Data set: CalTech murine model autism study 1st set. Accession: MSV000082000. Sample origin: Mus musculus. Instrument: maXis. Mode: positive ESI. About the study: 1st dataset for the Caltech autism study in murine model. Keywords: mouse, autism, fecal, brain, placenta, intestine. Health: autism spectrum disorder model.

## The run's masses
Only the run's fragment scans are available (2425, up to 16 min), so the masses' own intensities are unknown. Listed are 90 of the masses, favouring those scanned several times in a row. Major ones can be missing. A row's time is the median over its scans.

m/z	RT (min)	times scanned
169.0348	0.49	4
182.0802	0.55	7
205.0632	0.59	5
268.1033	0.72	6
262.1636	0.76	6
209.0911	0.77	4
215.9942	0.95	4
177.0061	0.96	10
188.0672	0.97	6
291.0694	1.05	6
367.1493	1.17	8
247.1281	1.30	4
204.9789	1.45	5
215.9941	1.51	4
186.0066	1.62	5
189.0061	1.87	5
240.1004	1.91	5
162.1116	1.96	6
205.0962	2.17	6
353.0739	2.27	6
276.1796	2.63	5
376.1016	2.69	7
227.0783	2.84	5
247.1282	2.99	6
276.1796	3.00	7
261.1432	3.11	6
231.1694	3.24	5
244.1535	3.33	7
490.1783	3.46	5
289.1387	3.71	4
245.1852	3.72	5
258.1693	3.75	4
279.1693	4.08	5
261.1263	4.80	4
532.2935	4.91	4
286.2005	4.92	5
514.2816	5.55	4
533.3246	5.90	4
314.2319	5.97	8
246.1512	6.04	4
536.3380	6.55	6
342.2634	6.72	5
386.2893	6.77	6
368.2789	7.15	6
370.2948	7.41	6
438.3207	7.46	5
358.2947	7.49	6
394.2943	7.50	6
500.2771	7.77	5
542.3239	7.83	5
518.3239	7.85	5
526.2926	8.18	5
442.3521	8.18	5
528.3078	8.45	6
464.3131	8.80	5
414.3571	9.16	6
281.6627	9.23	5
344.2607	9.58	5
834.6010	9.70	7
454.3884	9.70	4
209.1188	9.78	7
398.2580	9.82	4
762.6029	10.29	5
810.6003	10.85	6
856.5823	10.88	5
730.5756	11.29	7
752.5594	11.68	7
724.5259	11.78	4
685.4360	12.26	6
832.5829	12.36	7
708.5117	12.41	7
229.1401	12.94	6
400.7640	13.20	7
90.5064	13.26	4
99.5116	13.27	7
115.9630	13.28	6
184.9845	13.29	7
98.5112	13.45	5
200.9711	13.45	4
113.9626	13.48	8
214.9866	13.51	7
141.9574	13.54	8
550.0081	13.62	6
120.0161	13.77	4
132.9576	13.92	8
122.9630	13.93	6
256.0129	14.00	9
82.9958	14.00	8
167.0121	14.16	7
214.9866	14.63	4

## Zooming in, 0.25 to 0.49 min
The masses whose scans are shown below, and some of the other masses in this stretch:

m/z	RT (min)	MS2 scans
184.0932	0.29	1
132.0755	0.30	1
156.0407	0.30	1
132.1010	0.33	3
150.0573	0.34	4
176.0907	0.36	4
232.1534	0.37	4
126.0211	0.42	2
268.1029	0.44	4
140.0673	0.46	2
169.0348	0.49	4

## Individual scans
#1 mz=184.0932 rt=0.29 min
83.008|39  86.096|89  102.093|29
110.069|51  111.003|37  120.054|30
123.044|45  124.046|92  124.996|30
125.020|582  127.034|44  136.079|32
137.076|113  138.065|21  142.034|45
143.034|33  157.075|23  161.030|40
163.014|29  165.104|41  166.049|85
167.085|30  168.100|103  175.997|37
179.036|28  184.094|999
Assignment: C7H15NNaO3+; most likely C7H15NO3 as [M+Na]+. No structure assigned. This ion alone may not settle the call. Confidence 0.73.
Assigned peaks:
- 184.094 = precursor
- 125.020 = C4H6NaO3+ (loss of C3H9N)
- 86.096 = C5H12N+ (loss of C2H3NaO3)

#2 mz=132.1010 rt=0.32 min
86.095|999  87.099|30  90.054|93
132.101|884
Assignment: C6H14NO2+; most likely C6H13NO2 as [M+H]+. No structure assigned. Confidence 0.99. Class: Carboxylic acids and derivatives.
Possible structures for C6H13NO2 [M+H]+ (probability):
- 2-(propylamino)propanoic acid, CCCNC(C)C(=O)O, p=6%
- Leucine, CC(C)CC(N)C(=O)O, p=6%
- not listed, p=88%
Assigned peaks:
- 132.101 = precursor
- 90.054 = C3H8NO2+ (loss of C3H6)
- 86.095 = C5H12N+ (loss of CH2O2)

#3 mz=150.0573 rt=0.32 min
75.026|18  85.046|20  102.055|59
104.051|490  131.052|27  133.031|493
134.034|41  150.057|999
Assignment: Methionine, CSCCC(N)C(=O)O; C5H11NO2S, [M+H]+. No standard was run. Confidence 0.91. Class: Carboxylic acids and derivatives.
Possible structures for C5H11NO2S [M+H]+ (probability):
- Methionine, CSCCC(N)C(=O)O, p=91%
- not listed, p=9%
Assigned peaks:
- 150.057 = precursor
- 133.031 = C5H9O2S+ (loss of NH3)
- 104.051 = C4H10NS+ (loss of CH2O2)
- 102.055 = C4H8NO2+ (loss of CH4S)

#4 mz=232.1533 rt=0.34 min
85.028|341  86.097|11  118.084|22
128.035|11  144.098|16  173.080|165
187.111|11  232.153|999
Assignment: Composition C11H22NO4+; not identified further. Confidence 1.00. Class: Fatty Acyls.
Assigned peaks:
- 232.153 = precursor
- 173.080 = C8H13O4+ (loss of C3H9N)
- 85.028 = C4H5O2+

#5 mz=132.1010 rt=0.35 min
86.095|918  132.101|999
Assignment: C6H14NO2+; most likely C6H13NO2 as [M+H]+. No structure assigned. Confidence 0.99. Class: Carboxylic acids and derivatives.
Possible structures for C6H13NO2 [M+H]+ (probability):
- 2-(propylamino)propanoic acid, CCCNC(C)C(=O)O, p=6%
- Leucine, CC(C)CC(N)C(=O)O, p=6%
- not listed, p=88%
Assigned peaks:
- 132.101 = precursor
- 86.095 = C5H12N+ (loss of CH2O2)

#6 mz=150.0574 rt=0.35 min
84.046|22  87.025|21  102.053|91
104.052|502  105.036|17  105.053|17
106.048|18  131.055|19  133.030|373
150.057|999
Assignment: Methionine, CSCCC(N)C(=O)O; C5H11NO2S, [M+H]+. No standard was run. Confidence 0.91. Class: Carboxylic acids and derivatives.
Possible structures for C5H11NO2S [M+H]+ (probability):
- Methionine, CSCCC(N)C(=O)O, p=91%
- not listed, p=9%
Assigned peaks:
- 150.057 = precursor
- 133.030 = C5H9O2S+ (loss of NH3)
- 104.052 = C4H10NS+ (loss of CH2O2)
- 102.053 = C4H8NO2+ (loss of CH4S)
- 87.025 = C4H7S+ (loss of CH5NO2)

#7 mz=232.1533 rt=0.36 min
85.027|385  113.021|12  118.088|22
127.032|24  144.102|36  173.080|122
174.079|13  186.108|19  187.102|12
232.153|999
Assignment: [M+H]+ of CAR 4:0, C11H21NO4 (rule-based lipid annotation).
Assigned peaks:
- 232.153 = precursor
- 173.080 = C8H13O4+ (loss of C3H9N)
- 144.102 = C7H14NO2+ (loss of C4H8O2)
- 85.027 = C4H5O2+

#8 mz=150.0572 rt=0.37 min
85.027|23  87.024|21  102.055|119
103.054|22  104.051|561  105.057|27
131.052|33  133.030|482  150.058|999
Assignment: Methionine, CSCCC(N)C(=O)O; C5H11NO2S, [M+H]+. No standard was run. Confidence 0.91. Class: Carboxylic acids and derivatives.
Possible structures for C5H11NO2S [M+H]+ (probability):
- Methionine, CSCCC(N)C(=O)O, p=91%
- not listed, p=9%
Assigned peaks:
- 150.058 = precursor
- 133.030 = C5H9O2S+ (loss of NH3)
- 104.051 = C4H10NS+ (loss of CH2O2)
- 102.055 = C4H8NO2+ (loss of CH4S)
- 85.027 = C4H5O2+

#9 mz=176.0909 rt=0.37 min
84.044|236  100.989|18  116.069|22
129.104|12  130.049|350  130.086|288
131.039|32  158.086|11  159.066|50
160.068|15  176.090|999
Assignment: Likely Poly(gamma-ethyl L-glutamate), CCOC(=O)CCC(N)C(=O)O (C7H13NO4, [M+H]+). Confidence 0.74. Class: Carboxylic acids and derivatives.
Possible structures for C7H13NO4 [M+H]+ (probability):
- Poly(gamma-ethyl L-glutamate), CCOC(=O)CCC(N)C(=O)O, p=74%
- not listed, p=26%
Assigned peaks:
- 176.090 = precursor
- 130.086 = C6H12NO2+ (loss of CH2O2)
- 130.049 = C5H8NO3+ (loss of C2H6O)
- 116.069 = C5H10NO2+ (loss of C2H4O2)
- 84.044 = C4H6NO+ (loss of C3H8O3)

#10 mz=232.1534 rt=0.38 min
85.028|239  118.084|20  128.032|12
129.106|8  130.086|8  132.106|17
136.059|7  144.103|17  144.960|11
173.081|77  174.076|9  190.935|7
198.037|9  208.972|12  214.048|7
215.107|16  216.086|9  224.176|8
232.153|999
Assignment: Composition C11H22NO4+; not identified further. Confidence 1.00. Class: Fatty Acyls.
Assigned peaks:
- 232.153 = precursor
- 173.081 = C8H13O4+ (loss of C3H9N)
- 118.084 = C5H12NO2+
- 85.028 = C4H5O2+

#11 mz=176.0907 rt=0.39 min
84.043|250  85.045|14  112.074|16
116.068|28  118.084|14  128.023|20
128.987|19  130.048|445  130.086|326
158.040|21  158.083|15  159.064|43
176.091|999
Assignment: Likely Poly(gamma-ethyl L-glutamate), CCOC(=O)CCC(N)C(=O)O (C7H13NO4, [M+H]+). Confidence 0.74. Class: Carboxylic acids and derivatives.
Possible structures for C7H13NO4 [M+H]+ (probability):
- Poly(gamma-ethyl L-glutamate), CCOC(=O)CCC(N)C(=O)O, p=74%
- not listed, p=26%
Assigned peaks:
- 176.091 = precursor
- 159.064 = C7H11O4+ (loss of NH3)
- 130.086 = C6H12NO2+ (loss of CH2O2)
- 130.048 = C5H8NO3+ (loss of C2H6O)
- 84.043 = C4H6NO+ (loss of C3H8O3)

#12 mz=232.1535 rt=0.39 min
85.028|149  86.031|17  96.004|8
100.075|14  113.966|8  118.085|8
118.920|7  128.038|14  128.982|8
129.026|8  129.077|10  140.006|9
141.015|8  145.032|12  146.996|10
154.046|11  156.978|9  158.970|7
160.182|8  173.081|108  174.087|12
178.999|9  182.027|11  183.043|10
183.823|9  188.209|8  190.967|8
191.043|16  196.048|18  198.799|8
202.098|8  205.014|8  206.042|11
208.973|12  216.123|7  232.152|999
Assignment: Composition C11H22NO4+; not identified further. Confidence 0.98.
Assigned peaks:
- 232.152 = precursor
- 216.123 = C10H18NO4+ (loss of CH4)
- 173.081 = C8H13O4+ (loss of C3H9N)
- 118.085 = C5H12NO2+
- 100.075 = C5H10NO+
- 85.028 = C4H5O2+

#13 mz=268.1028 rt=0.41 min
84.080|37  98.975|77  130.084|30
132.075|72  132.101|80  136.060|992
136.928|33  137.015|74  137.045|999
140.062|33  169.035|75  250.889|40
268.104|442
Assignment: C10H14N5O4+; most likely C10H13N5O4 as [M+H]+. No structure assigned. This scan alone may not settle the call. Confidence 0.83.
Possible structures for C10H13N5O4 [M+H]+ (probability):
- Adenosine, Nc1ncnc2c1ncn2C1OC(CO)C(O)C1O, p=24%
- 2-(6-aminopurin-9-yl)-5-methoxyoxolane-3,4-diol, COC1OC(n2cnc3c(N)ncnc32)C(O)C1O, p=7%
- 2-(hydroxymethyl)-5-(2-imino-1H-purin-9-yl)oxolane-3,4-diol, N=c1nc2c(c[nH]1)ncn2C1OC(CO)C(O)C1O, p=4%
- not listed, p=65%
Assigned peaks:
- 268.104 = precursor
- 169.035 = C5H5N4O3+ (loss of C5H9NO)
- 137.045 = C5H5N4O+
- 136.060 = C5H6N5+
- 132.075 = C4H10N3O2+

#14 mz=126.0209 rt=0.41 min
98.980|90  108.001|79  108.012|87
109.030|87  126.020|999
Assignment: Composition C2H8NO3S+; not identified further. This scan alone may not settle the call.

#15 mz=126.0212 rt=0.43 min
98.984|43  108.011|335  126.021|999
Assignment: Taurine, NCCS(=O)(=O)O; C2H7NO3S, [M+H]+. No standard was run. Confidence 0.97. Class: Organic sulfonic acids and derivatives.
Possible structures for C2H7NO3S [M+H]+ (probability):
- Taurine, NCCS(=O)(=O)O, p=97%
- not listed, p=3%
Assigned peaks:
- 126.021 = precursor
- 108.011 = C2H6NO2S+ (loss of H2O)

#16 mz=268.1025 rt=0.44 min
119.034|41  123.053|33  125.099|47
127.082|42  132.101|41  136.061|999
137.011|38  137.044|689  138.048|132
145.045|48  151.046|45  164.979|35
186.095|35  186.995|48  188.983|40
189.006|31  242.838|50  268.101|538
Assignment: Likely Adenosine, Nc1ncnc2c1ncn2C1OC(CO)C(O)C1O (C10H13N5O4, [M+H]+). Confidence 0.77. Class: Purine nucleosides.
Possible structures for C10H13N5O4 [M+H]+ (probability):
- Adenosine, Nc1ncnc2c1ncn2C1OC(CO)C(O)C1O, p=77%
- not listed, p=23%
Assigned peaks:
- 268.101 = precursor
- 137.044 = C5H5N4O+
- 136.061 = C5H6N5+ protonated adenine

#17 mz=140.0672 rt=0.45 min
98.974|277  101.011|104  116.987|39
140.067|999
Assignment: Ion formula probably C5H11NNaO2+. This ion alone may not settle the call.

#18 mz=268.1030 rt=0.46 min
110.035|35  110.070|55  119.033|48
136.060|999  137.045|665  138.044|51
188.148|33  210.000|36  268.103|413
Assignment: Likely Adenosine, Nc1ncnc2c1ncn2C1OC(CO)C(O)C1O (C10H13N5O4, [M+H]+). Confidence 0.80. Class: Purine nucleosides.
Possible structures for C10H13N5O4 [M+H]+ (probability):
- Adenosine, Nc1ncnc2c1ncn2C1OC(CO)C(O)C1O, p=80%
- not listed, p=20%
Assigned peaks:
- 268.103 = precursor
- 137.045 = C5H5N4O+
- 136.060 = C5H6N5+ protonated adenine
- 110.070 = C5H8N3+

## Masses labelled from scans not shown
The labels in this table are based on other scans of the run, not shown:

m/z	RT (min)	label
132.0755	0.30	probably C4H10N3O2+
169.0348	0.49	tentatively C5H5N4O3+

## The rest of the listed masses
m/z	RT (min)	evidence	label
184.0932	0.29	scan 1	probably C7H15NO3 [M+Na]+
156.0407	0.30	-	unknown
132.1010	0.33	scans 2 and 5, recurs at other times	probably C6H13NO2 [M+H]+ (perhaps background, or a peak's tail)
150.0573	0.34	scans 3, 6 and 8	Methionine, C5H11NO2S [M+H]+
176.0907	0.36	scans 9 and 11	likely Poly(gamma-ethyl L-glutamate), C7H13NO4 [M+H]+
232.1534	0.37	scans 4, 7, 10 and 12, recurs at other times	CAR 4:0, C11H21NO4 [M+H]+ (perhaps background, or a peak's tail)
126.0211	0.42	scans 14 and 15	Taurine, C2H7NO3S [M+H]+
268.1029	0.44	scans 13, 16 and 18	likely Adenosine, C10H13N5O4 [M+H]+
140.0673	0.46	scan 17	tentatively C5H11NNaO2+